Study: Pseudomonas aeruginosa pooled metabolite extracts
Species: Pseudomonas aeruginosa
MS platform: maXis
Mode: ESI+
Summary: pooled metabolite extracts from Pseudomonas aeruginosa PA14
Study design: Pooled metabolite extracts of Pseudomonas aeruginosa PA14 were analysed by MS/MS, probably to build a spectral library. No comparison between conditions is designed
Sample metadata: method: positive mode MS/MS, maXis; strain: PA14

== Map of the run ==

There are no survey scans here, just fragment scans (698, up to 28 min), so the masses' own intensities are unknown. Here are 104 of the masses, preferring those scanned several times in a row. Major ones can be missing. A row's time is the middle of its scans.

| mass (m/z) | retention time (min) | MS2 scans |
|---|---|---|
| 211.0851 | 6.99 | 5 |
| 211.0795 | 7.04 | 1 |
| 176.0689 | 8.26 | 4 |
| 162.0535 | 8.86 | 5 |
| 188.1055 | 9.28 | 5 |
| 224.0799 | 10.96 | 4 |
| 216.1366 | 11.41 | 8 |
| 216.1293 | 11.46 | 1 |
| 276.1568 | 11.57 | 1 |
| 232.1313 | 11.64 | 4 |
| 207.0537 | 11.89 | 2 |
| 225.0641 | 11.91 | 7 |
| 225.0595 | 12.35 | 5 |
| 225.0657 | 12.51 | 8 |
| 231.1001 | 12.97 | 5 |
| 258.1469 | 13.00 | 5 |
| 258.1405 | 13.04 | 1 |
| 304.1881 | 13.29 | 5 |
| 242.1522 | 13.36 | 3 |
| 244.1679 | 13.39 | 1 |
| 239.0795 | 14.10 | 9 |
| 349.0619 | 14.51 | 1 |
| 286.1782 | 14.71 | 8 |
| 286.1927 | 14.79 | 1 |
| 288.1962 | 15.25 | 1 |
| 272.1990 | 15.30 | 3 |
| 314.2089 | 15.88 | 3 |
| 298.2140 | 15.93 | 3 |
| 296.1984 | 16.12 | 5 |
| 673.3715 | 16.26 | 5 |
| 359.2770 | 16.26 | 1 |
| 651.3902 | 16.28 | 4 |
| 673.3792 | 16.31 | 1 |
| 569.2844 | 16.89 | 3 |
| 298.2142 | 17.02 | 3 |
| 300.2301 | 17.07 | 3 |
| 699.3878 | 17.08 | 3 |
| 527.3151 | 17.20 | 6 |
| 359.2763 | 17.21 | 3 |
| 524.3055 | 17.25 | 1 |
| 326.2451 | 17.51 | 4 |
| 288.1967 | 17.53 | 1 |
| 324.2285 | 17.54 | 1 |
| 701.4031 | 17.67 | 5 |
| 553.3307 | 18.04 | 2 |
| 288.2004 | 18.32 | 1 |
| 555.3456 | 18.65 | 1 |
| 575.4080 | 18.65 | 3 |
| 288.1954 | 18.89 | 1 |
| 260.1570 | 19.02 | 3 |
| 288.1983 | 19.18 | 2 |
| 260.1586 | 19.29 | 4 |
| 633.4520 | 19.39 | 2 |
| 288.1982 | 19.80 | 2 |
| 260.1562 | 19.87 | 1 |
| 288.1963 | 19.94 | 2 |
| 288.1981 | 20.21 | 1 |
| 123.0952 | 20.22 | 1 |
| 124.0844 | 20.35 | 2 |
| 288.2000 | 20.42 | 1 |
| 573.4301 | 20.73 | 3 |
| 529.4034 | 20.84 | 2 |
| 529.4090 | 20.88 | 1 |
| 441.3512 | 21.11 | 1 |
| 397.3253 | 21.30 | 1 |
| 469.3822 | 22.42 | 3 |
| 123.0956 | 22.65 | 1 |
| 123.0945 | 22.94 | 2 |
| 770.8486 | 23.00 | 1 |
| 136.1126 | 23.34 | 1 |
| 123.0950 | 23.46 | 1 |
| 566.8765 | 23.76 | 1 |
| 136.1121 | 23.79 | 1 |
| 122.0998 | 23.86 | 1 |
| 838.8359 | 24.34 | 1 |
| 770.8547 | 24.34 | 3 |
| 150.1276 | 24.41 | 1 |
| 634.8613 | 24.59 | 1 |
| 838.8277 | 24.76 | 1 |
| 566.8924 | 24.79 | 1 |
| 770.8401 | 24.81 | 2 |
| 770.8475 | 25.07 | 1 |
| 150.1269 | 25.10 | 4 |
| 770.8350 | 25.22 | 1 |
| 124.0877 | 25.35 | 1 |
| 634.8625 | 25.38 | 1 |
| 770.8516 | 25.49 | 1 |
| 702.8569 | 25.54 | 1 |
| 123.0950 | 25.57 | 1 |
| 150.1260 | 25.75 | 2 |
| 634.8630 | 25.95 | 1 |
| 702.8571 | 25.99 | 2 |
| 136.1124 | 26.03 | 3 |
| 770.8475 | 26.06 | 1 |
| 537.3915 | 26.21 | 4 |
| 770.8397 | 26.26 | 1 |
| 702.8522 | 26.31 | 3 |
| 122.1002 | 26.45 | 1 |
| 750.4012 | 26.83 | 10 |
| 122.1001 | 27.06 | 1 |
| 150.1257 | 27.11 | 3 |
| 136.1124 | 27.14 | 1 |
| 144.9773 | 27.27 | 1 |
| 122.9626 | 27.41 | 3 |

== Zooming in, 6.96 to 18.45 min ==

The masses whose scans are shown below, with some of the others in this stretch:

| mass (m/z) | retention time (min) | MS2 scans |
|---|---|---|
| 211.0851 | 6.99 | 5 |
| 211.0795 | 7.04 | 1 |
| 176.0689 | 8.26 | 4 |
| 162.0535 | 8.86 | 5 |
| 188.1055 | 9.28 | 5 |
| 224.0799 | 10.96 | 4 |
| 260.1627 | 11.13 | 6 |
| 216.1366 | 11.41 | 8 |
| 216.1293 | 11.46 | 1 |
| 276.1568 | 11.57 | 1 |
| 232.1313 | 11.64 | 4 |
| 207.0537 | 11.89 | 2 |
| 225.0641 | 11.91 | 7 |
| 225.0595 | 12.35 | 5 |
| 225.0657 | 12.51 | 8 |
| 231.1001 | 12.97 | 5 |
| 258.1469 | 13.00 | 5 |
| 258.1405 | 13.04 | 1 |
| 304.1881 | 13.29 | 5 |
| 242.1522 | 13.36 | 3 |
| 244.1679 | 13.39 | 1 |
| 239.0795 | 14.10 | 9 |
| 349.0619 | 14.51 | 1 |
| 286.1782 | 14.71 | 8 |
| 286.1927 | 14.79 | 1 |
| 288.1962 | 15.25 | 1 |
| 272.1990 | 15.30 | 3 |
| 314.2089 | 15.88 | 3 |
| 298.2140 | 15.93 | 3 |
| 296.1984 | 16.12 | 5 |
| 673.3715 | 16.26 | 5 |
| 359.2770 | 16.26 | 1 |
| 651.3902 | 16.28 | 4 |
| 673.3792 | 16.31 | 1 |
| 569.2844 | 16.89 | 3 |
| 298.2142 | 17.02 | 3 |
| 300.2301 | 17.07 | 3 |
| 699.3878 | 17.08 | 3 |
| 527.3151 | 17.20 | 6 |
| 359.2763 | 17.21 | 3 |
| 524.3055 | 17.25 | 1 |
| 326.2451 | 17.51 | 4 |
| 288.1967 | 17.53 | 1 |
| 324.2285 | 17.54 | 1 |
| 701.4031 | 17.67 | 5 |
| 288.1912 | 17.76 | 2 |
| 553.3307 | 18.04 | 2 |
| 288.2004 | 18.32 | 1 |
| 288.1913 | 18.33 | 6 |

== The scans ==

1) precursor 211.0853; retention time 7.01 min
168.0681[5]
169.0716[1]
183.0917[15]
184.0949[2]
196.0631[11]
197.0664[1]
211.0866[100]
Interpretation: [M+H]+ of C13H10N2O, probably Pyocyanin, C[n+]1c2ccccc2nc2c([O-])cccc21. Class: Diazanaphthalenes.
Peak assignments: 211.0866: C13H11N2O+ precursor | 183.0917: C12H11N2+ (loss of CO)
Ranked candidates for C13H10N2O [M+H]+: 90% Pyocyanin, C[n+]1c2ccccc2nc2c([O-])cccc21 | 10% not listed

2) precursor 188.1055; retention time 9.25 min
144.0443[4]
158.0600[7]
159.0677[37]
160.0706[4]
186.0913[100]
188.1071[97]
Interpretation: Ion C12H14NO+, likely [M+H]+ of C12H13NO; structure open.

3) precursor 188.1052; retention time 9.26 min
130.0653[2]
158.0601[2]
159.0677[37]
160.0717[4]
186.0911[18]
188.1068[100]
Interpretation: Ion C12H14NO+, likely [M+H]+ of C12H13NO; structure open.
Peak assignments: 188.1068: C12H14NO+ precursor | 158.0601: C10H8NO+ (loss of C2H6) | 130.0653: C9H8N+ (loss of C3H6O)
Ranked candidates for C12H13NO [M+H]+: 22% 2-propylquinolin-4-ol, CCCc1cc(=O)c2ccccc2[nH]1 | 8% 3-propyl-1H-quinolin-4-one, CCCc1c[nH]c2ccccc2c1=O | 70% not listed

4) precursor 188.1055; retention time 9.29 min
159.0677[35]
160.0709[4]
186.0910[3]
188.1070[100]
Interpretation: Tentative composition C12H14NO+. A better scan would help confirm this.
Ranked candidates for C12H13NO [M+H]+: 16% 2-propylquinolin-4-ol, CCCc1cc(=O)c2ccccc2[nH]1 | 6% 3-propyl-1H-quinolin-4-one, CCCc1c[nH]c2ccccc2c1=O | 78% not listed

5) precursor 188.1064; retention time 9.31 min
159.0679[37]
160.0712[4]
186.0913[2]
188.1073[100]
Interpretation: Tentative composition C12H14NO+. A better scan would help confirm this.
Ranked candidates for C12H13NO [M+H]+: 16% 2-propylquinolin-4-ol, CCCc1cc(=O)c2ccccc2[nH]1 | 6% 3-propyl-1H-quinolin-4-one, CCCc1c[nH]c2ccccc2c1=O | 78% not listed

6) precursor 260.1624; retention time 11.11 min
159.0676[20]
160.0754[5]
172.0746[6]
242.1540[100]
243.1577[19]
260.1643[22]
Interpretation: Tentative composition C16H22NO2+.
Peak assignments: 260.1643: C16H22NO2+ precursor | 242.1540: C16H20NO+ (loss of H2O) | 172.0746: C11H10NO+ (loss of C5H12O) | 160.0754: C10H10NO+
Ranked candidates for C16H21NO2 [M+H]+: 22% 2-(7-hydroxyheptyl)-1H-quinolin-4-one, O=c1cc(CCCCCCCO)[nH]c2ccccc12 | 3% Norbutorphanol, Oc1ccc2c(c1)C13CCCCC1(O)C(C2)NCC3 | 75% not listed

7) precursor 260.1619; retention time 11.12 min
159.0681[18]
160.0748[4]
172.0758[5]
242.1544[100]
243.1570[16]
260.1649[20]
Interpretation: Tentative composition C16H22NO2+.
Peak assignments: 260.1649: C16H22NO2+ precursor | 242.1544: C16H20NO+ (loss of H2O) | 172.0758: C11H10NO+ (loss of C5H12O) | 160.0748: C10H10NO+
Ranked candidates for C16H21NO2 [M+H]+: 11% 2-(7-hydroxyheptyl)-1H-quinolin-4-one, O=c1cc(CCCCCCCO)[nH]c2ccccc12 | 4% Norbutorphanol, Oc1ccc2c(c1)C13CCCCC1(O)C(C2)NCC3 | 85% not listed

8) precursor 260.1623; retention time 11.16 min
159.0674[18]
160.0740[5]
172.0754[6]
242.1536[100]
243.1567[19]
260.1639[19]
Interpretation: Tentative composition C16H22NO2+.
Peak assignments: 260.1639: C16H22NO2+ precursor | 242.1536: C16H20NO+ (loss of H2O) | 172.0754: C11H10NO+ (loss of C5H12O) | 160.0740: C10H10NO+
Ranked candidates for C16H21NO2 [M+H]+: 12% 2-(7-hydroxyheptyl)-1H-quinolin-4-one, O=c1cc(CCCCCCCO)[nH]c2ccccc12 | 5% Norbutorphanol, Oc1ccc2c(c1)C13CCCCC1(O)C(C2)NCC3 | 83% not listed

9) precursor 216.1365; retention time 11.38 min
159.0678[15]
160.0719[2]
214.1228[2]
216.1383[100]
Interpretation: Tentatively Pseudane V, CCCCCc1cc(=O)c2ccccc2[nH]1 (C14H17NO, [M+H]+). Class: Quinolines and derivatives.
Ranked candidates for C14H17NO [M+H]+: 53% Pseudane V, CCCCCc1cc(=O)c2ccccc2[nH]1 | 10% 2-isopentylquinoline-4-one, CC(C)CCc1cc(=O)c2ccccc2[nH]1 | 37% not listed

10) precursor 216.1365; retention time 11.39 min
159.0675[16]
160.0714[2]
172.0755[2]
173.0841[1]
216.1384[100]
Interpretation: Tentatively Pseudane V, CCCCCc1cc(=O)c2ccccc2[nH]1 (C14H17NO, [M+H]+). Class: Quinolines and derivatives.
Peak assignments: 216.1384: C14H18NO+ precursor | 172.0755: C11H10NO+ (loss of C3H8)
Ranked candidates for C14H17NO [M+H]+: 55% Pseudane V, CCCCCc1cc(=O)c2ccccc2[nH]1 | 10% 2-isopentylquinoline-4-one, CC(C)CCc1cc(=O)c2ccccc2[nH]1 | 35% not listed

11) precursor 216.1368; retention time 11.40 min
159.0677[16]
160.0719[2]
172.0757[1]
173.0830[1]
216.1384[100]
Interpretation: Tentatively Pseudane V, CCCCCc1cc(=O)c2ccccc2[nH]1 (C14H17NO, [M+H]+). Class: Quinolines and derivatives.
Peak assignments: 216.1384: C14H18NO+ precursor | 172.0757: C11H10NO+ (loss of C3H8)
Ranked candidates for C14H17NO [M+H]+: 55% Pseudane V, CCCCCc1cc(=O)c2ccccc2[nH]1 | 10% 2-isopentylquinoline-4-one, CC(C)CCc1cc(=O)c2ccccc2[nH]1 | 35% not listed

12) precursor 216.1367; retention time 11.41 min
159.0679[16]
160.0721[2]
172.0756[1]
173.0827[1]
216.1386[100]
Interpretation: Tentatively Pseudane V, CCCCCc1cc(=O)c2ccccc2[nH]1 (C14H17NO, [M+H]+). Class: Quinolines and derivatives.
Peak assignments: 216.1386: C14H18NO+ precursor | 172.0756: C11H10NO+ (loss of C3H8)
Ranked candidates for C14H17NO [M+H]+: 55% Pseudane V, CCCCCc1cc(=O)c2ccccc2[nH]1 | 10% 2-isopentylquinoline-4-one, CC(C)CCc1cc(=O)c2ccccc2[nH]1 | 35% not listed

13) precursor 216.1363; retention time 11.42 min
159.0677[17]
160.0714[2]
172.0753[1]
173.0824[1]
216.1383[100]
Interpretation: Tentatively Pseudane V, CCCCCc1cc(=O)c2ccccc2[nH]1 (C14H17NO, [M+H]+). Class: Quinolines and derivatives.
Peak assignments: 216.1383: C14H18NO+ precursor | 172.0753: C11H10NO+ (loss of C3H8)
Ranked candidates for C14H17NO [M+H]+: 55% Pseudane V, CCCCCc1cc(=O)c2ccccc2[nH]1 | 10% 2-isopentylquinoline-4-one, CC(C)CCc1cc(=O)c2ccccc2[nH]1 | 35% not listed

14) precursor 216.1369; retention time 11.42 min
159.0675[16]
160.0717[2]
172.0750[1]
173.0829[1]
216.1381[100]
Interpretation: Tentatively Pseudane V, CCCCCc1cc(=O)c2ccccc2[nH]1 (C14H17NO, [M+H]+). Class: Quinolines and derivatives.
Peak assignments: 216.1381: C14H18NO+ precursor | 172.0750: C11H10NO+ (loss of C3H8)
Ranked candidates for C14H17NO [M+H]+: 55% Pseudane V, CCCCCc1cc(=O)c2ccccc2[nH]1 | 10% 2-isopentylquinoline-4-one, CC(C)CCc1cc(=O)c2ccccc2[nH]1 | 35% not listed

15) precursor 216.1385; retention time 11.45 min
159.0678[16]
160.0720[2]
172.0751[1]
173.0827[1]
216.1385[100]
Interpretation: Tentatively Pseudane V, CCCCCc1cc(=O)c2ccccc2[nH]1 (C14H17NO, [M+H]+). Class: Quinolines and derivatives.
Peak assignments: 216.1385: C14H18NO+ precursor | 172.0751: C11H10NO+ (loss of C3H8)
Ranked candidates for C14H17NO [M+H]+: 55% Pseudane V, CCCCCc1cc(=O)c2ccccc2[nH]1 | 10% 2-isopentylquinoline-4-one, CC(C)CCc1cc(=O)c2ccccc2[nH]1 | 35% not listed

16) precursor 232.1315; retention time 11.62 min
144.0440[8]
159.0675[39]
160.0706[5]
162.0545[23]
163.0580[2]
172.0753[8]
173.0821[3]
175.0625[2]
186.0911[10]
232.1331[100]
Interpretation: Tentatively 1-hydroxy-2-pentylquinolin-4-one, CCCCCc1cc(=O)c2ccccc2n1O (C14H17NO2, [M+H]+). Class: Quinolines and derivatives.
Peak assignments: 232.1331: C14H18NO2+ precursor | 186.0911: C12H12NO+ (loss of C2H6O) | 172.0753: C11H10NO+ (loss of C3H8O) | 162.0545: C9H8NO2+ (loss of C5H10) | 144.0440: C9H6NO+ (loss of C5H12O)
Ranked candidates for C14H17NO2 [M+H]+: 58% 1-hydroxy-2-pentylquinolin-4-one, CCCCCc1cc(=O)c2ccccc2n1O | 42% not listed

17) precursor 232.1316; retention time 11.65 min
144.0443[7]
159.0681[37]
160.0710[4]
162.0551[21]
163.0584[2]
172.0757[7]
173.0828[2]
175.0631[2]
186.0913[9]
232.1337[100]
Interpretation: Tentatively 1-hydroxy-2-pentylquinolin-4-one, CCCCCc1cc(=O)c2ccccc2n1O (C14H17NO2, [M+H]+). Class: Quinolines and derivatives.
Peak assignments: 232.1337: C14H18NO2+ precursor | 186.0913: C12H12NO+ (loss of C2H6O) | 172.0757: C11H10NO+ (loss of C3H8O) | 162.0551: C9H8NO2+ (loss of C5H10) | 144.0443: C9H6NO+ (loss of C5H12O)
Ranked candidates for C14H17NO2 [M+H]+: 59% 1-hydroxy-2-pentylquinolin-4-one, CCCCCc1cc(=O)c2ccccc2n1O | 41% not listed

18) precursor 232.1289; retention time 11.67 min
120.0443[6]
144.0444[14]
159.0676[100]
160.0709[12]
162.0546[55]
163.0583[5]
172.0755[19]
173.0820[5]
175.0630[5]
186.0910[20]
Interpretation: Tentatively 1-hydroxy-2-pentylquinolin-4-one, CCCCCc1cc(=O)c2ccccc2n1O (C14H17NO2, [M+H]+). Class: Quinolines and derivatives.
Peak assignments: 186.0910: C12H12NO+ (loss of C2H6O) | 172.0755: C11H10NO+ (loss of C3H8O) | 162.0546: C9H8NO2+ (loss of C5H10) | 144.0444: C9H6NO+ (loss of C5H12O) | 120.0443: C7H6NO+
Ranked candidates for C14H17NO2 [M+H]+: 58% 1-hydroxy-2-pentylquinolin-4-one, CCCCCc1cc(=O)c2ccccc2n1O | 42% not listed

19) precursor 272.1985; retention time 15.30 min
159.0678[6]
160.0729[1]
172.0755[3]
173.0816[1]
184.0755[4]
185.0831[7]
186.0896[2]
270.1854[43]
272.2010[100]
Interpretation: Tentatively 2-Nonylquinolin-4(1h)-One, CCCCCCCCCc1cc(=O)c2ccccc2[nH]1 (C18H25NO, [M+H]+).

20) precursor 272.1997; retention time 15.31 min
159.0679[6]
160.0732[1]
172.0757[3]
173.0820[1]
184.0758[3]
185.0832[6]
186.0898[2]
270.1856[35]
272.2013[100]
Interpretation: Tentatively 2-Nonylquinolin-4(1h)-One, CCCCCCCCCc1cc(=O)c2ccccc2[nH]1 (C18H25NO, [M+H]+).

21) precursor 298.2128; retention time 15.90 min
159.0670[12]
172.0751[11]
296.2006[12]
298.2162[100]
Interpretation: Ion C20H28NO+, likely [M+H]+ of C20H27NO; structure open. A better scan would help confirm this.
Peak assignments: 298.2162: C20H28NO+ precursor | 172.0751: C11H10NO+
Ranked candidates for C20H27NO [M+H]+: 23% 2-undec-3-enyl-1H-quinolin-4-one, CCCCCCCC=CCCc1cc(=O)c2ccccc2[nH]1 | 5% 3-ethyl-2-non-1-enyl-1H-quinolin-4-one, CCCCCCCC=Cc1[nH]c2ccccc2c(=O)c1CC | 3% 4-heptyl-2,3,4,10-tetrahydro-1H-acridin-9-one, CCCCCCCC1CCCc2c1[nH]c1ccccc1c2=O | 69% not listed

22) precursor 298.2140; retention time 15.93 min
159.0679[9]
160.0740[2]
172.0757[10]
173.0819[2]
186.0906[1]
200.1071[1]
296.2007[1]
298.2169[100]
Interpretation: Tentatively CCCCCCCCC=CCc1cc(=O)c2ccccc2[nH]1 or a related isomer (C20H27NO, [M+H]+). Class: Quinolines and derivatives.
Peak assignments: 298.2169: C20H28NO+ precursor | 200.1071: C13H14NO+ (loss of C7H14) | 186.0906: C12H12NO+ | 172.0757: C11H10NO+

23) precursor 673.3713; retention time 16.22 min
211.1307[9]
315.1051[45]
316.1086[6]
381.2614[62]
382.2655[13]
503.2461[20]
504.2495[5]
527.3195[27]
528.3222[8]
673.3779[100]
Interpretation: Tentatively Rha-Rha-C10-C10, CCCCCCCC(CC(=O)O)OC(=O)CC(CCCCCCC)OC1OC(C)C(O)C(O)C1OC1OC(C)C(O)C(O)C1O or a related isomer (C32H58O13, [M+Na]+). Class: Fatty Acyls.
Peak assignments: 673.3779: C32H58NaO13+ precursor | 527.3195: C26H48NaO9+

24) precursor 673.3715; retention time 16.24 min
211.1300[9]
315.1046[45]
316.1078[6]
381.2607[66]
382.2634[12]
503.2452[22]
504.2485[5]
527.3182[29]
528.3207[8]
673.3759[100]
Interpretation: Tentatively Rha-Rha-C10-C10, CCCCCCCC(CC(=O)O)OC(=O)CC(CCCCCCC)OC1OC(C)C(O)C(O)C1OC1OC(C)C(O)C(O)C1O or a related isomer (C32H58O13, [M+Na]+). Class: Fatty Acyls.
Peak assignments: 673.3759: C32H58NaO13+ precursor | 527.3182: C26H48NaO9+ | 211.1300: C10H20NaO3+

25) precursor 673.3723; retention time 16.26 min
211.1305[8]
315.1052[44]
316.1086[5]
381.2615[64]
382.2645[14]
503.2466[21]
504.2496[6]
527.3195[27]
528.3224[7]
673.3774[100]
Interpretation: Tentatively Rha-Rha-C10-C10, CCCCCCCC(CC(=O)O)OC(=O)CC(CCCCCCC)OC1OC(C)C(O)C(O)C1OC1OC(C)C(O)C(O)C1O or a related isomer (C32H58O13, [M+Na]+). Class: Fatty Acyls.
Peak assignments: 673.3774: C32H58NaO13+ precursor | 527.3195: C26H48NaO9+

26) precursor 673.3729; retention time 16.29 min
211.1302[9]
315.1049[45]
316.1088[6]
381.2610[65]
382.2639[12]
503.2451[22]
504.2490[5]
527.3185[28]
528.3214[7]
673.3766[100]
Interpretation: Tentatively Rha-Rha-C10-C10, CCCCCCCC(CC(=O)O)OC(=O)CC(CCCCCCC)OC1OC(C)C(O)C(O)C1OC1OC(C)C(O)C(O)C1O or a related isomer (C32H58O13, [M+Na]+). Class: Fatty Acyls.
Peak assignments: 673.3766: C32H58NaO13+ precursor | 527.3185: C26H48NaO9+ | 211.1302: C10H20NaO3+

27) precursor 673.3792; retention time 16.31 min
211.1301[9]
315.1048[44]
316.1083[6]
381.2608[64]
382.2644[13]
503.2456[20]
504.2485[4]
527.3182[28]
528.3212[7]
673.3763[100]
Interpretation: Tentatively Rha-Rha-C10-C10, CCCCCCCC(CC(=O)O)OC(=O)CC(CCCCCCC)OC1OC(C)C(O)C(O)C1OC1OC(C)C(O)C(O)C1O or a related isomer (C32H58O13, [M+Na]+). Class: Fatty Acyls.
Peak assignments: 673.3763: C32H58NaO13+ precursor | 527.3182: C26H48NaO9+ | 211.1301: C10H20NaO3+

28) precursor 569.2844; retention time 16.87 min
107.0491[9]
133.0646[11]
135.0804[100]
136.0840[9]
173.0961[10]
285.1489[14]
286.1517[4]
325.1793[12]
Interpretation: Tentatively CC(C)(c1ccc(O)cc1)c1ccc(OCC(O)COc2ccc(C(C)(C)c3ccc(OCC4CO4)cc3)cc2)cc1 or a related isomer (C36H40O6, [M+H]+). Class: Benzene and substituted derivatives.
Peak assignments: 325.1793: C21H25O3+ | 285.1489: C18H21O3+ | 173.0961: C12H13O+ | 135.0804: C9H11O+ | 133.0646: C9H9O+ | 107.0491: C7H7O+

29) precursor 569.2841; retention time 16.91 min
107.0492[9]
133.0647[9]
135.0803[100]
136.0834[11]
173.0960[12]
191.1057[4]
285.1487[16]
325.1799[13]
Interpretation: Tentatively CC(C)(c1ccc(O)cc1)c1ccc(OCC(O)COc2ccc(C(C)(C)c3ccc(OCC4CO4)cc3)cc2)cc1 or a related isomer (C36H40O6, [M+H]+). Class: Benzene and substituted derivatives.
Peak assignments: 325.1799: C21H25O3+ | 285.1487: C18H21O3+ | 173.0960: C12H13O+ | 135.0803: C9H11O+ | 133.0647: C9H9O+ | 107.0492: C7H7O+

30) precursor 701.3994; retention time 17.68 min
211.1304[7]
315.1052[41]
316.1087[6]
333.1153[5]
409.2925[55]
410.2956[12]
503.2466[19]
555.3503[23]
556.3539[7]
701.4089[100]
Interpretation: Tentatively CCCCCCCCCC(CC(=O)O)OC(=O)CC(CCCCCCC)OC1OC(C)C(O)C(O)C1OC1OC(C)C(O)C(O)C1O or a related isomer (C34H62O13, [M+Na]+). Class: Fatty Acyls.
Peak assignments: 701.4089: C34H62NaO13+ precursor | 555.3503: C28H52NaO9+
Ranked candidates for C34H62O13 [M+Na]+: 38% CCCCCCCCCC(CC(=O)O)OC(=O)CC(CCCCCCC)OC1OC(C)C(O)C(O)C1OC1OC(C)C(O)C(O)C1O | 62% not listed

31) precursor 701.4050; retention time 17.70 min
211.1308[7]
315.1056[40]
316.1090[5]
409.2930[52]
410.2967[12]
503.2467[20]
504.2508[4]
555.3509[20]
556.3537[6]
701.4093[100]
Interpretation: Tentatively CCCCCCCCCC(CC(=O)O)OC(=O)CC(CCCCCCC)OC1OC(C)C(O)C(O)C1OC1OC(C)C(O)C(O)C1O or a related isomer (C34H62O13, [M+Na]+). Class: Fatty Acyls.
Peak assignments: 701.4093: C34H62NaO13+ precursor | 555.3509: C28H52NaO9+
Ranked candidates for C34H62O13 [M+Na]+: 38% CCCCCCCCCC(CC(=O)O)OC(=O)CC(CCCCCCC)OC1OC(C)C(O)C(O)C1OC1OC(C)C(O)C(O)C1O | 62% not listed

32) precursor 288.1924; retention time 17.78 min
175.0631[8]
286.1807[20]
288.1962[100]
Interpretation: Tentative composition C18H26NO2+. A better scan would help confirm this.

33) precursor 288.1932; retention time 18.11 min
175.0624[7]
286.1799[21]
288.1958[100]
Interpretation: Tentative composition C18H26NO2+. A better scan would help confirm this.

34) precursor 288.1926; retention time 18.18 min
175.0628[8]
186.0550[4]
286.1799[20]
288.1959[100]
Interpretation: Tentative composition C18H26NO2+.

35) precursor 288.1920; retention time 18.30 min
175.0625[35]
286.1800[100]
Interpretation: Tentative composition C18H26NO2+. A better scan would help confirm this.

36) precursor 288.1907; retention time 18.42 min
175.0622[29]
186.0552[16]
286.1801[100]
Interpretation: Tentative composition C18H26NO2+.

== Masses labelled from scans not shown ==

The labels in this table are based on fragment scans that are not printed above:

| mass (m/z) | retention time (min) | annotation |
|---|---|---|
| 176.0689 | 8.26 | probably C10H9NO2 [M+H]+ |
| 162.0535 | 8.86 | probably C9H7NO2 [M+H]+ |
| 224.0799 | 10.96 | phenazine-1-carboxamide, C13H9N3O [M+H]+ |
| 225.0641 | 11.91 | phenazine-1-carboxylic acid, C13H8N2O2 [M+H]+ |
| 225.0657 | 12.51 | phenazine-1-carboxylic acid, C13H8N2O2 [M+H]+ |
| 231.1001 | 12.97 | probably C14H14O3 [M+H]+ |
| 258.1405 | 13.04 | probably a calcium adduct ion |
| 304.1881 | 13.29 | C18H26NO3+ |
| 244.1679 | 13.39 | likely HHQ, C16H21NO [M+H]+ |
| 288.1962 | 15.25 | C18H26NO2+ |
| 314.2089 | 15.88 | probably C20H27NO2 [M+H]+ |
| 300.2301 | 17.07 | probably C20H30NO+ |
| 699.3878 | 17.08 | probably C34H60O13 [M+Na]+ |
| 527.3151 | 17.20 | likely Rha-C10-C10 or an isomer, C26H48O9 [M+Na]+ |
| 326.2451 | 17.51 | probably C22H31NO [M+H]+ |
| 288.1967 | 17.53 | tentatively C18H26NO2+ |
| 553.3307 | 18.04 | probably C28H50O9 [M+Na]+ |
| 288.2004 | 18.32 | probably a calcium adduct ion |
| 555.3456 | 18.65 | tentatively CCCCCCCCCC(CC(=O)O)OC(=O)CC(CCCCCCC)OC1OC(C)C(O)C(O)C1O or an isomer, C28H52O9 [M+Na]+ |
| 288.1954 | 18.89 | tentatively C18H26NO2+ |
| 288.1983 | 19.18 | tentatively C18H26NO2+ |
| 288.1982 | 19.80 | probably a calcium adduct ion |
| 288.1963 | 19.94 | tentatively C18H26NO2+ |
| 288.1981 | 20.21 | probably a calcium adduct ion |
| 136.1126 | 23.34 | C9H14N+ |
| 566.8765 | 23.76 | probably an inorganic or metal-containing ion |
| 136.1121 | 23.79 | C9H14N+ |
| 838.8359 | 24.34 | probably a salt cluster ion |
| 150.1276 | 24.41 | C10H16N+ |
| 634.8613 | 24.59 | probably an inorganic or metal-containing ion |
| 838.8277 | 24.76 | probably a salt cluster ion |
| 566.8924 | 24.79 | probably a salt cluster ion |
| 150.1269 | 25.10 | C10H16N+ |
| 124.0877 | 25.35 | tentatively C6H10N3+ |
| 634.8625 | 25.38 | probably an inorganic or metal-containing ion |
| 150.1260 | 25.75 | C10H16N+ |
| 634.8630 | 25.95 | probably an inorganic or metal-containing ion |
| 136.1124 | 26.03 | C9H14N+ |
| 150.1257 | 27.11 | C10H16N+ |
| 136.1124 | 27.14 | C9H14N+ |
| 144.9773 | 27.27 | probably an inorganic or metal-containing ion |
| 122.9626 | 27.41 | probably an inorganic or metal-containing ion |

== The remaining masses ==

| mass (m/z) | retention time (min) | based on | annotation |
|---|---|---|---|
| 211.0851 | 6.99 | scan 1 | likely Pyocyanin, C13H10N2O [M+H]+ |
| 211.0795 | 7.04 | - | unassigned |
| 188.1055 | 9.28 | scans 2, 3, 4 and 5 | probably C12H13NO [M+H]+ |
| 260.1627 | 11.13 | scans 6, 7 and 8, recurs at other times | tentatively C16H22NO2+ (perhaps background, or a peak's tail) |
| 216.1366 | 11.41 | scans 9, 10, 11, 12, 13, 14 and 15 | tentatively Pseudane V, C14H17NO [M+H]+ |
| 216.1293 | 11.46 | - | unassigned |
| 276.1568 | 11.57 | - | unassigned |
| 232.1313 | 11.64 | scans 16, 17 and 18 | tentatively 1-hydroxy-2-pentylquinolin-4-one, C14H17NO2 [M+H]+ |
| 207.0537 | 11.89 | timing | probably [M+H-H2O]+ of the molecule that gives 225.0641 (phenazine-1-carboxylic acid) |
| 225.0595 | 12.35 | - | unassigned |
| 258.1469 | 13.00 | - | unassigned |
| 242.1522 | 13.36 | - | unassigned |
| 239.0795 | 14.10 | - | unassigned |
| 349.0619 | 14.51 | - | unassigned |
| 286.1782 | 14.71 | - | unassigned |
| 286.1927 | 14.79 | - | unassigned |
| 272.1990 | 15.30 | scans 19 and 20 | tentatively 2-Nonylquinolin-4(1h)-One, C18H25NO [M+H]+ |
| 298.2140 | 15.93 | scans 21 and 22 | tentatively CCCCCCCCC=CCc1cc(=O)c2ccccc2[nH]1 or an isomer, C20H27NO [M+H]+ |
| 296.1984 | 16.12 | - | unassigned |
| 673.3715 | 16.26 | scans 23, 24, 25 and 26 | tentatively Rha-Rha-C10-C10 or an isomer, C32H58O13 [M+Na]+ |
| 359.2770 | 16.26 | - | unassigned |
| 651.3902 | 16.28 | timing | probably [M+H]+ of the molecule that gives 673.3715 (tentatively Rha-Rha-C10-C10 or an isomer) |
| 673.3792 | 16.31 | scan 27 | tentatively Rha-Rha-C10-C10 or an isomer, C32H58O13 [M+Na]+ |
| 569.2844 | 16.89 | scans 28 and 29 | tentatively CC(C)(c1ccc(O)cc1)c1ccc(OCC(O)COc2ccc(C(C)(C)c3ccc(OCC4CO4)cc3)cc2)cc1 or an isomer, C36H40O6 [M+H]+, usually a lab contaminant |
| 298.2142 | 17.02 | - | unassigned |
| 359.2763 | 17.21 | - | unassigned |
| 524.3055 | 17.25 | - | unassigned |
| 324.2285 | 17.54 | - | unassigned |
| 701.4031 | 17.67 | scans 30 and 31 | tentatively CCCCCCCCCC(CC(=O)O)OC(=O)CC(CCCCCCC)OC1OC(C)C(O)C(O)C1OC1OC(C)C(O)C(O)C1O or an isomer, C34H62O13 [M+Na]+ |
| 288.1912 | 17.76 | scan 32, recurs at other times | tentatively C18H26NO2+ (perhaps background, or a peak's tail) |
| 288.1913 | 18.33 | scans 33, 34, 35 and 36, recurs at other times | tentatively C18H26NO2+ (perhaps background, or a peak's tail) |
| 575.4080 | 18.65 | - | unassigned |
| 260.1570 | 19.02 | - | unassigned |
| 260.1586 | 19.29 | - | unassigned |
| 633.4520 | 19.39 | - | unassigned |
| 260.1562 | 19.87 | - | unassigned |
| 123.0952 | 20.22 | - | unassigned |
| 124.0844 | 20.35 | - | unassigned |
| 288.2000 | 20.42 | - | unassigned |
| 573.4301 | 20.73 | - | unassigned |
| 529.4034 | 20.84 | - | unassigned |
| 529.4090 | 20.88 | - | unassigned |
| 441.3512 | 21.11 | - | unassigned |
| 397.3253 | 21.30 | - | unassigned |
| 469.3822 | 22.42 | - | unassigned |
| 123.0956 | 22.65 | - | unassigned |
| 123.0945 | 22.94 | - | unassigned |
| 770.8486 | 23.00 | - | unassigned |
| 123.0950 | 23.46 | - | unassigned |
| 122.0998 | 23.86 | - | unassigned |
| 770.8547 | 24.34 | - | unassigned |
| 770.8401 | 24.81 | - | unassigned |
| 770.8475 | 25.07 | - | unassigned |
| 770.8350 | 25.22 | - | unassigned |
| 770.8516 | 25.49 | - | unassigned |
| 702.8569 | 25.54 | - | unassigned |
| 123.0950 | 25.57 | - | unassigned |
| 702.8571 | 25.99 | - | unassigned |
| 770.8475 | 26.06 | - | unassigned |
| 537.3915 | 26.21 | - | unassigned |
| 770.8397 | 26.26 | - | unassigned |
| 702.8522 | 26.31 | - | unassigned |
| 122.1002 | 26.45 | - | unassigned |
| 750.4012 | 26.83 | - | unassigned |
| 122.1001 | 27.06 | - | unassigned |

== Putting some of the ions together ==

- At 11.91 min, 2 masses probably come from one molecule, phenazine-1-carboxylic acid (C13H8N2O2): 225.0641 [M+H]+ and 207.0537 [M+H-H2O]+.
- At 16.26 min, 2 masses probably come from one molecule, tentatively Rha-Rha-C10-C10 or an isomer (C32H58O13): 673.3715 [M+Na]+ and 651.3902 [M+H]+.